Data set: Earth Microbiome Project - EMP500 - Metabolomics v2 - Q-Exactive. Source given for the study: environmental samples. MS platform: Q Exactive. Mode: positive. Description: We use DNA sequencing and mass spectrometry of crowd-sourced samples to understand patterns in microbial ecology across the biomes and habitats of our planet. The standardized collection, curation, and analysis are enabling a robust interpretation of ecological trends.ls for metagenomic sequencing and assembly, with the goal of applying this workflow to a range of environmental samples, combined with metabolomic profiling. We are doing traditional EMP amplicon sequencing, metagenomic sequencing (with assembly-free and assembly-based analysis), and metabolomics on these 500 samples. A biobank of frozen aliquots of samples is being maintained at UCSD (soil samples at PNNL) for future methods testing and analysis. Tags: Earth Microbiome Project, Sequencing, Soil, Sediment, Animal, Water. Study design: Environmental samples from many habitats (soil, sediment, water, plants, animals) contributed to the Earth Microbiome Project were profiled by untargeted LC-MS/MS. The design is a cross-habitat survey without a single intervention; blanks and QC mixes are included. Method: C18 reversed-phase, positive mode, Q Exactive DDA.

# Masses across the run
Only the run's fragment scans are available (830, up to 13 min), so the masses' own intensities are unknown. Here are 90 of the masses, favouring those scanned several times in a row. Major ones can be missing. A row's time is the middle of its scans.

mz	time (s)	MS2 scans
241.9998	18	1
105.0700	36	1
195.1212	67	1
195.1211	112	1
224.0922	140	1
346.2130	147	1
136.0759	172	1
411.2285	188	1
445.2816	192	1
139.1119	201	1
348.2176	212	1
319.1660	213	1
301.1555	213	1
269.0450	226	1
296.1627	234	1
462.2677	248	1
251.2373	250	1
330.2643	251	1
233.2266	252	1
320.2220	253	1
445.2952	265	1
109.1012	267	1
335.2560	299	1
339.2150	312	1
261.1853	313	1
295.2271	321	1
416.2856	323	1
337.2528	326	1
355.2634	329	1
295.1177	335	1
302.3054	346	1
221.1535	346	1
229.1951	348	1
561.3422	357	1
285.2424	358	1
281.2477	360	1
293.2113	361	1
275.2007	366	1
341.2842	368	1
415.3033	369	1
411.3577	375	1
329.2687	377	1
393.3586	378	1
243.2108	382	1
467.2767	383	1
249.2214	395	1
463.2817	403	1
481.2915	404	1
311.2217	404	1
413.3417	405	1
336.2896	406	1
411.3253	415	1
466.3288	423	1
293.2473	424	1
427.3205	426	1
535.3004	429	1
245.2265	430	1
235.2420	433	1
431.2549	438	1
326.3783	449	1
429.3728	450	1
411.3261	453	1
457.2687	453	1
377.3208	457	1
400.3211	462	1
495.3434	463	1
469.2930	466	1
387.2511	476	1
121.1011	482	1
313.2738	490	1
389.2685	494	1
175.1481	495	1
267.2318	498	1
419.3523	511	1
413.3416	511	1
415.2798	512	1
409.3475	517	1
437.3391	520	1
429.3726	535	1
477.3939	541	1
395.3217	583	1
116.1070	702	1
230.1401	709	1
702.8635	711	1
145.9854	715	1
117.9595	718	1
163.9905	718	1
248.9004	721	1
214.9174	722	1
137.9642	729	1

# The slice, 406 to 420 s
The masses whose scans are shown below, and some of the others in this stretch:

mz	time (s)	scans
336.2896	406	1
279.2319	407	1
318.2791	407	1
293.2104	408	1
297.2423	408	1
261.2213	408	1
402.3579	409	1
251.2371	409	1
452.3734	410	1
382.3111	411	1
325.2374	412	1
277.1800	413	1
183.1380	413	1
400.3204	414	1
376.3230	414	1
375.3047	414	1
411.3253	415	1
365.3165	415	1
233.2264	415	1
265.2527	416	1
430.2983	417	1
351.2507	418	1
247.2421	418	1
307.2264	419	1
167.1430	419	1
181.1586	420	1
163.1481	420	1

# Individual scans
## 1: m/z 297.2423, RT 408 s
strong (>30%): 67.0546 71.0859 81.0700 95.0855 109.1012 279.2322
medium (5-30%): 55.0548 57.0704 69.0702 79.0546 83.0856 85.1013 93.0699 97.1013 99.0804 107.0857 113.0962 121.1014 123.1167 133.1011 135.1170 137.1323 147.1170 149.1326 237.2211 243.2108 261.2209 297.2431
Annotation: Composition C18H33O3+; not identified further.
Peak formulas, by exact mass:
- m/z 55.0548 C4H7+
- m/z 57.0704 C4H9+
- m/z 67.0546 C5H7+
- m/z 69.0702 C5H9+
- m/z 71.0859 C5H11+
- m/z 79.0546 C6H7+
- m/z 81.0700 C6H9+
- m/z 83.0856 C6H11+
- m/z 85.1013 C6H13+
- m/z 93.0699 C7H9+
- m/z 95.0855 C7H11+
- m/z 97.1013 C7H13+
- m/z 99.0804 C6H11O+ (loss of C12H22O2)
- m/z 107.0857 C8H11+ (loss of C10H22O3)
- m/z 109.1012 C8H13+ (loss of C10H20O3)
- m/z 113.0962 C7H13O+ (loss of C11H20O2)
- m/z 123.1167 C9H15+ (loss of C9H18O3)
- m/z 133.1011 C10H13+
- m/z 135.1170 C10H15+ (loss of C8H18O3)
- m/z 137.1323 C10H17+ (loss of C8H16O3)
- m/z 147.1170 C11H15+
- m/z 149.1326 C11H17+ (loss of C7H16O3)
- m/z 237.2211 C16H29O+ (loss of C2H4O2)
- m/z 243.2108 C18H27+ (loss of 3 H2O)
- m/z 261.2209 C18H29O+ (loss of 2 H2O)
- m/z 279.2322 C18H31O2+ (loss of H2O)
- m/z 297.2431 C18H33O3+ precursor

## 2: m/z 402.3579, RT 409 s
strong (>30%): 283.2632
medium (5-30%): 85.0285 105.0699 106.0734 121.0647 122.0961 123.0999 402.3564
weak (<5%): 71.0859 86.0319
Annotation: Tentative composition C23H48NO4+.
Peak formulas, by exact mass:
- m/z 71.0859 C5H11+
- m/z 85.0285 C4H5O2+
- m/z 105.0699 C8H9+
- m/z 121.0647 C8H9O+
- m/z 122.0961 C8H12N+
- m/z 283.2632 C18H35O2+ (loss of C5H13NO2)
- m/z 402.3564 C23H48NO4+ precursor

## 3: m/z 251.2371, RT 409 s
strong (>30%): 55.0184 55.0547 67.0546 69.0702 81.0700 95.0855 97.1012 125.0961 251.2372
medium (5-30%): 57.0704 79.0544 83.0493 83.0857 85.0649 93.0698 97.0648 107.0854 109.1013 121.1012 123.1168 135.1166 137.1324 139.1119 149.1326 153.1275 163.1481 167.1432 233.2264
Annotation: Composition C17H31O+; not identified further.
Peak formulas, by exact mass:
- m/z 55.0184 C3H3O+ (loss of C14H28)
- m/z 55.0547 C4H7+ (loss of C13H24O)
- m/z 57.0704 C4H9+ (loss of C13H22O)
- m/z 67.0546 C5H7+ (loss of C12H24O)
- m/z 69.0702 C5H9+ (loss of C12H22O)
- m/z 79.0544 C6H7+ (loss of C11H24O)
- m/z 81.0700 C6H9+ (loss of C11H22O)
- m/z 83.0493 C5H7O+ (loss of C12H24)
- m/z 83.0857 C6H11+ (loss of C11H20O)
- m/z 85.0649 C5H9O+ (loss of C12H22)
- m/z 93.0698 C7H9+ (loss of C10H22O)
- m/z 95.0855 C7H11+ (loss of C10H20O)
- m/z 97.0648 C6H9O+ (loss of C11H22)
- m/z 97.1012 C7H13+ (loss of C10H18O)
- m/z 107.0854 C8H11+ (loss of C9H20O)
- m/z 109.1013 C8H13+ (loss of C9H18O)
- m/z 123.1168 C9H15+ (loss of C8H16O)
- m/z 125.0961 C8H13O+ (loss of C9H18)
- m/z 135.1166 C10H15+ (loss of C7H16O)
- m/z 137.1324 C10H17+ (loss of C7H14O)
- m/z 139.1119 C9H15O+ (loss of C8H16)
- m/z 149.1326 C11H17+ (loss of C6H14O)
- m/z 153.1275 C10H17O+ (loss of C7H14)
- m/z 163.1481 C12H19+ (loss of C5H12O)
- m/z 167.1432 C11H19O+ (loss of C6H12)
- m/z 233.2264 C17H29+ (loss of H2O)
- m/z 251.2372 C17H31O+ precursor

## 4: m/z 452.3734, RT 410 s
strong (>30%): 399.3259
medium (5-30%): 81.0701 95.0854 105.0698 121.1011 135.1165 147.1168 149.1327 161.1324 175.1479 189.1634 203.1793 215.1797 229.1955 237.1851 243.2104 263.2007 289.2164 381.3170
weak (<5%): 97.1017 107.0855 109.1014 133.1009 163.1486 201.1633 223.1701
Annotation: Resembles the [M+NH4]+ spectrum of ChenoDeoxyCholic acid (CC(CCC(=O)O)C1CCC2C3C(O)CC4CC(O)CCC4(C)C3CCC12C, m/z 410.3265); the precursor differs by +C3H6. Likely C27H46O4, observed as [M+NH4]+. The formula is firmer than the structure.
Peak formulas, by exact mass:
- m/z 81.0701 C6H9+
- m/z 95.0854 C7H11+
- m/z 105.0698 C8H9+
- m/z 107.0855 C8H11+
- m/z 109.1014 C8H13+
- m/z 133.1009 C10H13+
- m/z 135.1165 C10H15+
- m/z 147.1168 C11H15+
- m/z 149.1327 C11H17+
- m/z 161.1324 C12H17+
- m/z 163.1486 C12H19+
- m/z 175.1479 C13H19+
- m/z 189.1634 C14H21+
- m/z 201.1633 C15H21+
- m/z 203.1793 C15H23+
- m/z 215.1797 C16H23+
- m/z 223.1701 C14H23O2+
- m/z 229.1955 C17H25+
- m/z 237.1851 C15H25O2+
- m/z 243.2104 C18H27+
- m/z 263.2007 C17H27O2+ (loss of C10H23NO2)
- m/z 399.3259 C27H43O2+ (loss of 2 H2O + NH3)

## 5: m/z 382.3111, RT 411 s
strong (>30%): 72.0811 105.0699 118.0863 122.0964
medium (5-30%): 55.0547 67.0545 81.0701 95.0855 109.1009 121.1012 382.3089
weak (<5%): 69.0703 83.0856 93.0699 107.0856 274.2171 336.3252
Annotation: Composition C26H40NO+; not identified further.
Peak formulas, by exact mass:
- m/z 55.0547 C4H7+
- m/z 67.0545 C5H7+
- m/z 69.0703 C5H9+
- m/z 72.0811 C4H10N+
- m/z 81.0701 C6H9+
- m/z 83.0856 C6H11+
- m/z 93.0699 C7H9+
- m/z 95.0855 C7H11+
- m/z 105.0699 C8H9+
- m/z 107.0856 C8H11+
- m/z 109.1009 C8H13+
- m/z 122.0964 C8H12N+
- m/z 274.2171 C18H28NO+ (loss of C8H12)
- m/z 382.3089 C26H40NO+ precursor

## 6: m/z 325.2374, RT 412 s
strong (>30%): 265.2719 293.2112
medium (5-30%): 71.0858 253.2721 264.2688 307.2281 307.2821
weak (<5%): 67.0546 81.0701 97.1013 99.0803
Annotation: Composition C19H33O4+; not identified further. A better scan would help confirm this. Some main peaks are unassigned, so the spectrum may be mixed.

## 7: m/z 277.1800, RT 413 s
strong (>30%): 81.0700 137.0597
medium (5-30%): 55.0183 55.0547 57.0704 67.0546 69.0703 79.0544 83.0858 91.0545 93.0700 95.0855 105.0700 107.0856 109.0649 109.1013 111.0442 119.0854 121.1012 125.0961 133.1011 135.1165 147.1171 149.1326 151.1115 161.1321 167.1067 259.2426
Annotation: Composition C17H25O3+; not identified further.
Peak formulas, by exact mass:
- m/z 55.0183 C3H3O+
- m/z 55.0547 C4H7+
- m/z 57.0704 C4H9+
- m/z 67.0546 C5H7+
- m/z 69.0703 C5H9+
- m/z 79.0544 C6H7+ (loss of C11H18O3)
- m/z 81.0700 C6H9+ (loss of C11H16O3)
- m/z 83.0858 C6H11+ (loss of C11H14O3)
- m/z 91.0545 C7H7+ (loss of C10H18O3)
- m/z 93.0700 C7H9+ (loss of C10H16O3)
- m/z 95.0855 C7H11+ (loss of C10H14O3)
- m/z 105.0700 C8H9+ (loss of C9H16O3)
- m/z 107.0856 C8H11+ (loss of C9H14O3)
- m/z 109.0649 C7H9O+ (loss of C10H16O2)
- m/z 109.1013 C8H13+ (loss of C9H12O3)
- m/z 111.0442 C6H7O2+ (loss of C11H18O)
- m/z 119.0854 C9H11+ (loss of C8H14O3)
- m/z 125.0961 C8H13O+ (loss of C9H12O2)
- m/z 133.1011 C10H13+ (loss of C7H12O3)
- m/z 135.1165 C10H15+ (loss of C7H10O3)
- m/z 137.0597 C8H9O2+ (loss of C9H16O)
- m/z 147.1171 C11H15+ (loss of C6H10O3)
- m/z 149.1326 C11H17+ (loss of C6H8O3)
- m/z 151.1115 C10H15O+ (loss of C7H10O2)
- m/z 161.1321 C12H17+ (loss of C5H8O3)
- m/z 167.1067 C10H15O2+ (loss of C7H10O)
Ranked candidates for C17H24O3 [M+H]+:
- shogaol, CCCCCC=CC(=O)CCc1ccc(O)c(OC)c1: 0.15
- other: 0.85

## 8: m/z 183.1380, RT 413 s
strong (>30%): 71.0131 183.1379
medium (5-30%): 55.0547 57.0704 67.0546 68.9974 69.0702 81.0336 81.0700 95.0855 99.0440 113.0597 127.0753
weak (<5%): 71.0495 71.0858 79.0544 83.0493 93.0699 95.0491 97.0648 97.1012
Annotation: Composition C11H19O2+; not identified further.
Peak formulas, by exact mass:
- m/z 55.0547 C4H7+ (loss of C7H12O2)
- m/z 57.0704 C4H9+ (loss of C7H10O2)
- m/z 67.0546 C5H7+ (loss of C6H12O2)
- m/z 68.9974 C3HO2+ (loss of C8H18)
- m/z 69.0702 C5H9+ (loss of C6H10O2)
- m/z 71.0131 C3H3O2+ (loss of C8H16)
- m/z 71.0495 C4H7O+ (loss of C7H12O)
- m/z 71.0858 C5H11+ (loss of C6H8O2)
- m/z 79.0544 C6H7+ (loss of C5H12O2)
- m/z 81.0336 C5H5O+ (loss of C6H14O)
- m/z 81.0700 C6H9+ (loss of C5H10O2)
- m/z 83.0493 C5H7O+ (loss of C6H12O)
- m/z 93.0699 C7H9+ (loss of C4H10O2)
- m/z 95.0491 C6H7O+ (loss of C5H12O)
- m/z 95.0855 C7H11+ (loss of C4H8O2)
- m/z 97.0648 C6H9O+ (loss of C5H10O)
- m/z 97.1012 C7H13+ (loss of C4H6O2)
- m/z 99.0440 C5H7O2+ (loss of C6H12)
- m/z 113.0597 C6H9O2+ (loss of C5H10)
- m/z 127.0753 C7H11O2+ (loss of C4H8)
- m/z 183.1379 C11H19O2+ precursor

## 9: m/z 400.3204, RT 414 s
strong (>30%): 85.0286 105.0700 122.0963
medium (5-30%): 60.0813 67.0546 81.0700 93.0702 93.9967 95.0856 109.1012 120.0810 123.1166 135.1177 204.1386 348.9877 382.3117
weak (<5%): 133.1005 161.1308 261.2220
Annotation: Likely formula C26H41NO2 ([M+H]+, ion C26H42NO2+).
Peak formulas, by exact mass:
- m/z 60.0813 C3H10N+
- m/z 67.0546 C5H7+
- m/z 81.0700 C6H9+
- m/z 85.0286 C4H5O2+
- m/z 93.0702 C7H9+
- m/z 95.0856 C7H11+
- m/z 105.0700 C8H9+
- m/z 109.1012 C8H13+
- m/z 120.0810 C8H10N+
- m/z 122.0963 C8H12N+
- m/z 123.1166 C9H15+
- m/z 133.1005 C10H13+
- m/z 135.1177 C10H15+
- m/z 204.1386 C13H18NO+ (loss of C13H24O)
- m/z 261.2220 C18H29O+ (loss of C8H13NO)
- m/z 382.3117 C26H40NO+ (loss of H2O)

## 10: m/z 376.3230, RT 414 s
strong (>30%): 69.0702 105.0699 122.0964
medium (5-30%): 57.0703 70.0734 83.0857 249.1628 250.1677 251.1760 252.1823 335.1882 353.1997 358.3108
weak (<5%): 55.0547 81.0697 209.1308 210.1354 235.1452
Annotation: Fragments with one fitting formula: 122.0964 C8H12N+, 105.0699 C8H9+, 83.0857 C6H11+, 69.0702 C5H9+, 57.0703 C4H9+. No confident formula. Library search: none.

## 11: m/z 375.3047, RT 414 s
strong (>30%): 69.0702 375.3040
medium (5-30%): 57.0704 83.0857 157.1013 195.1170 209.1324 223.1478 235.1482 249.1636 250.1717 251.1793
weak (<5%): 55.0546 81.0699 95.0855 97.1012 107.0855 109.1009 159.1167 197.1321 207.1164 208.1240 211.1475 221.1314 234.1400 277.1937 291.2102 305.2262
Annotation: Composition C28H39+; not identified further.
Peak formulas, by exact mass:
- m/z 55.0546 C4H7+
- m/z 57.0704 C4H9+
- m/z 69.0702 C5H9+
- m/z 81.0699 C6H9+
- m/z 83.0857 C6H11+
- m/z 95.0855 C7H11+
- m/z 97.1012 C7H13+
- m/z 107.0855 C8H11+
- m/z 109.1009 C8H13+
- m/z 157.1013 C12H13+
- m/z 159.1167 C12H15+
- m/z 195.1170 C15H15+ (loss of C13H24)
- m/z 197.1321 C15H17+ (loss of C13H22)
- m/z 207.1164 C16H15+ (loss of C12H24)
- m/z 209.1324 C16H17+ (loss of C12H22)
- m/z 211.1475 C16H19+ (loss of C12H20)
- m/z 223.1478 C17H19+ (loss of C11H20)
- m/z 235.1482 C18H19+ (loss of C10H20)
- m/z 249.1636 C19H21+ (loss of C9H18)
- m/z 250.1717 C19H22+•
- m/z 251.1793 C19H23+ (loss of C9H16)
- m/z 291.2102 C22H27+ (loss of C6H12)
- m/z 305.2262 C23H29+ (loss of C5H10)
- m/z 375.3040 C28H39+ precursor

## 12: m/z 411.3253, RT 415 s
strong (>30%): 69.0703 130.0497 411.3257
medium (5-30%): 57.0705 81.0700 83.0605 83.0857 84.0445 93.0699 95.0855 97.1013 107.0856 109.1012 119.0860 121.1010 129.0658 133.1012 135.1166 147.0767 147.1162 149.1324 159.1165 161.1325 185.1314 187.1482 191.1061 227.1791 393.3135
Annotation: Composition C28H43O2+; not identified further. A better scan would help confirm this.
Peak formulas, by exact mass:
- m/z 57.0705 C4H9+
- m/z 69.0703 C5H9+
- m/z 81.0700 C6H9+
- m/z 83.0857 C6H11+
- m/z 93.0699 C7H9+
- m/z 95.0855 C7H11+
- m/z 97.1013 C7H13+
- m/z 107.0856 C8H11+
- m/z 109.1012 C8H13+
- m/z 119.0860 C9H11+
- m/z 133.1012 C10H13+
- m/z 135.1166 C10H15+
- m/z 147.1162 C11H15+
- m/z 149.1324 C11H17+
- m/z 159.1165 C12H15+
- m/z 161.1325 C12H17+
- m/z 187.1482 C14H19+
- m/z 191.1061 C12H15O2+
- m/z 227.1791 C17H23+ (loss of C11H20O2)
- m/z 411.3257 C28H43O2+ precursor

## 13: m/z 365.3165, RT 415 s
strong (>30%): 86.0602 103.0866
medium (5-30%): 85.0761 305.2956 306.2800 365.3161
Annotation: Likely formula C22H40N2O2 ([M+H]+, ion C22H41N2O2+).
Peak formulas, by exact mass:
- m/z 85.0761 C4H9N2+
- m/z 86.0602 C4H8NO+
- m/z 103.0866 C4H11N2O+
- m/z 305.2956 C20H37N2+ (loss of C2H4O2)
- m/z 306.2800 C20H36NO+ (loss of C2H5NO)
- m/z 365.3161 C22H41N2O2+ precursor
Ranked candidates for C22H40N2O2 [M+H]+:
- CCCCCC=CCC=CCCCCCCCC(=O)NCCCC(N)=O (in silico): 0.21
- other: 0.79

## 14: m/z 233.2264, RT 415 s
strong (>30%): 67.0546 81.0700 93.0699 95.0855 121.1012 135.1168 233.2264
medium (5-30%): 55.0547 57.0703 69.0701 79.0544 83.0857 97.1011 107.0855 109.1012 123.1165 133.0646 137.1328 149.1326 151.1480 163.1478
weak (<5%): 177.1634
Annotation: Composition C17H29+; not identified further.
Peak formulas, by exact mass:
- m/z 55.0547 C4H7+ (loss of C13H22)
- m/z 57.0703 C4H9+ (loss of C13H20)
- m/z 67.0546 C5H7+ (loss of C12H22)
- m/z 69.0701 C5H9+ (loss of C12H20)
- m/z 79.0544 C6H7+ (loss of C11H22)
- m/z 81.0700 C6H9+ (loss of C11H20)
- m/z 83.0857 C6H11+ (loss of C11H18)
- m/z 93.0699 C7H9+ (loss of C10H20)
- m/z 95.0855 C7H11+ (loss of C10H18)
- m/z 97.1011 C7H13+ (loss of C10H16)
- m/z 107.0855 C8H11+ (loss of C9H18)
- m/z 109.1012 C8H13+ (loss of C9H16)
- m/z 123.1165 C9H15+ (loss of C8H14)
- m/z 135.1168 C10H15+ (loss of C7H14)
- m/z 137.1328 C10H17+ (loss of C7H12)
- m/z 149.1326 C11H17+ (loss of C6H12)
- m/z 151.1480 C11H19+ (loss of C6H10)
- m/z 163.1478 C12H19+ (loss of C5H10)
- m/z 177.1634 C13H21+ (loss of C4H8)
- m/z 233.2264 C17H29+ precursor

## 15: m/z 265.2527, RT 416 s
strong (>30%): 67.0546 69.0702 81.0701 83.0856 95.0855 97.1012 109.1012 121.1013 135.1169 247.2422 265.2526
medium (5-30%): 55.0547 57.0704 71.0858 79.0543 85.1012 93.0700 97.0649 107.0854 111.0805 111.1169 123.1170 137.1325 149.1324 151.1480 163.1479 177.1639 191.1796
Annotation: [M+H-H2O]+ of FA 18:1, C18H34O2; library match, given at the level the spectrum supports. Double-bond position and branching are not determined.
Peak formulas, by exact mass:
- m/z 55.0547 C4H7+
- m/z 57.0704 C4H9+
- m/z 67.0546 C5H7+ (loss of C13H26O)
- m/z 69.0702 C5H9+ (loss of C13H24O)
- m/z 71.0858 C5H11+ (loss of C13H22O)
- m/z 79.0543 C6H7+ (loss of C12H26O)
- m/z 81.0701 C6H9+ (loss of C12H24O)
- m/z 83.0856 C6H11+ (loss of C12H22O)
- m/z 85.1012 C6H13+ (loss of C12H20O)
- m/z 93.0700 C7H9+ (loss of C11H24O)
- m/z 95.0855 C7H11+ (loss of C11H22O)
- m/z 97.0649 C6H9O+ (loss of C12H24)
- m/z 97.1012 C7H13+ (loss of C11H20O)
- m/z 107.0854 C8H11+ (loss of C10H22O)
- m/z 109.1012 C8H13+ (loss of C10H20O)
- m/z 111.0805 C7H11O+ (loss of C11H22)
- m/z 111.1169 C8H15+ (loss of C10H18O)
- m/z 123.1170 C9H15+ (loss of C9H18O)
- m/z 135.1169 C10H15+ (loss of C8H18O)
- m/z 137.1325 C10H17+ (loss of C8H16O)
- m/z 149.1324 C11H17+ (loss of C7H16O)
- m/z 151.1480 C11H19+ (loss of C7H14O)
- m/z 163.1479 C12H19+ (loss of C6H14O)
- m/z 177.1639 C13H21+ (loss of C5H12O)
- m/z 191.1796 C14H23+ (loss of C4H10O)
- m/z 247.2422 C18H31+ (loss of H2O)
- m/z 265.2526 C18H33O+ precursor

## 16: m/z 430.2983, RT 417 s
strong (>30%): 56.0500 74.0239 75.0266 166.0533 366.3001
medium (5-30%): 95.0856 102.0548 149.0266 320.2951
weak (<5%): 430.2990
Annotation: Likely formula C23H43NO4S ([M+H]+, ion C23H44NO4S+).
Peak formulas, by exact mass:
- m/z 56.0500 C3H6N+
- m/z 74.0239 C2H4NO2+
- m/z 75.0266 C3H7S+
- m/z 95.0856 C7H11+
- m/z 102.0548 C4H8NO2+
- m/z 149.0266 C5H9O3S+
- m/z 166.0533 C5H12NO3S+
- m/z 320.2951 C21H38NO+ (loss of C2H6O3S)
- m/z 366.3001 C22H40NO3+ (loss of CH4OS)
- m/z 430.2990 C23H44NO4S+ precursor

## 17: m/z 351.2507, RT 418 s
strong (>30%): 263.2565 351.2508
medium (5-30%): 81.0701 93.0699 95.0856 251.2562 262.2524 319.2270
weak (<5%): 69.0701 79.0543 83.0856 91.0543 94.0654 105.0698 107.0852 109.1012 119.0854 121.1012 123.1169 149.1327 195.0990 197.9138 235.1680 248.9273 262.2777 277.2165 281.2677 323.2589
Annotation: Composition C19H36NaO4+; not identified further. This ion alone may not settle the call.

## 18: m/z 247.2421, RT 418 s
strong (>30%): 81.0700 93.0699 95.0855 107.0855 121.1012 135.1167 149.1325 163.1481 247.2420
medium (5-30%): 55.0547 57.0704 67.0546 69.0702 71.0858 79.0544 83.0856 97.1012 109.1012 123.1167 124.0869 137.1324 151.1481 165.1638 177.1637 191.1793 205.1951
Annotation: Appears at about the same time as scan 15, and the two masses fit one molecule, C18H34O2, as [M+H-H2O]+ there and [M+H-2H2O]+ here. So this ion is probably C18H31+.
Peak formulas, by exact mass:
- m/z 55.0547 C4H7+ (loss of C14H24)
- m/z 57.0704 C4H9+ (loss of C14H22)
- m/z 67.0546 C5H7+ (loss of C13H24)
- m/z 69.0702 C5H9+ (loss of C13H22)
- m/z 71.0858 C5H11+ (loss of C13H20)
- m/z 79.0544 C6H7+ (loss of C12H24)
- m/z 81.0700 C6H9+ (loss of C12H22)
- m/z 83.0856 C6H11+ (loss of C12H20)
- m/z 93.0699 C7H9+ (loss of C11H22)
- m/z 95.0855 C7H11+ (loss of C11H20)
- m/z 97.1012 C7H13+ (loss of C11H18)
- m/z 107.0855 C8H11+ (loss of C10H20)
- m/z 109.1012 C8H13+ (loss of C10H18)
- m/z 123.1167 C9H15+ (loss of C9H16)
- m/z 135.1167 C10H15+ (loss of C8H16)
- m/z 137.1324 C10H17+ (loss of C8H14)
- m/z 149.1325 C11H17+ (loss of C7H14)
- m/z 151.1481 C11H19+ (loss of C7H12)
- m/z 163.1481 C12H19+ (loss of C6H12)
- m/z 165.1638 C12H21+ (loss of C6H10)
- m/z 177.1637 C13H21+ (loss of C5H10)
- m/z 191.1793 C14H23+ (loss of C4H8)
- m/z 205.1951 C15H25+ (loss of C3H6)
- m/z 247.2420 C18H31+ precursor

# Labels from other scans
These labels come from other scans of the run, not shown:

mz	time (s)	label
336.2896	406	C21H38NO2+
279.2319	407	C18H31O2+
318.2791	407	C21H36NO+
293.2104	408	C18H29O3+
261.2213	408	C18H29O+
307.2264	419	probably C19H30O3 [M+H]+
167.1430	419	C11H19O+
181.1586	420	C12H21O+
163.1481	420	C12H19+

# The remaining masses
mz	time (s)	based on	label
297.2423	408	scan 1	C18H33O3+
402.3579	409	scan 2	tentatively C23H48NO4+
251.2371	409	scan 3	C17H31O+
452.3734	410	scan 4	probably C27H46O4 [M+NH4]+
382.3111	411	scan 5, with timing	probably [M+H-H2O]+ of the molecule that gives 400.3204 (C26H41NO2)
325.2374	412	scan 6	probably C19H33O4+ (the spectrum may be mixed)
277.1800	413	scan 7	C17H25O3+
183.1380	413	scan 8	C11H19O2+
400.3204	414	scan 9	probably C26H41NO2 [M+H]+
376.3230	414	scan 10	not assigned
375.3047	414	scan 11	C28H39+
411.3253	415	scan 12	probably C28H43O2+
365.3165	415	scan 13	probably C22H40N2O2 [M+H]+
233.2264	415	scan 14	C17H29+
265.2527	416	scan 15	putatively FA 18:1, C18H34O2 [M+H-H2O]+
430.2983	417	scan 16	probably C23H43NO4S [M+H]+
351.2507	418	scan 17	probably C19H36NaO4+
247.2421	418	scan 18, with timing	probably [M+H-2H2O]+ of the molecule that gives 265.2527 (putatively FA 18:1)

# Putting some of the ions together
- At 414 s, 2 masses probably come from one molecule, C26H41NO2: 400.3204 [M+H]+ and 382.3111 [M+H-H2O]+.
- At 416 s, 2 masses probably come from one molecule, putatively FA 18:1 (C18H34O2): 265.2527 [M+H-H2O]+ and 247.2421 [M+H-2H2O]+.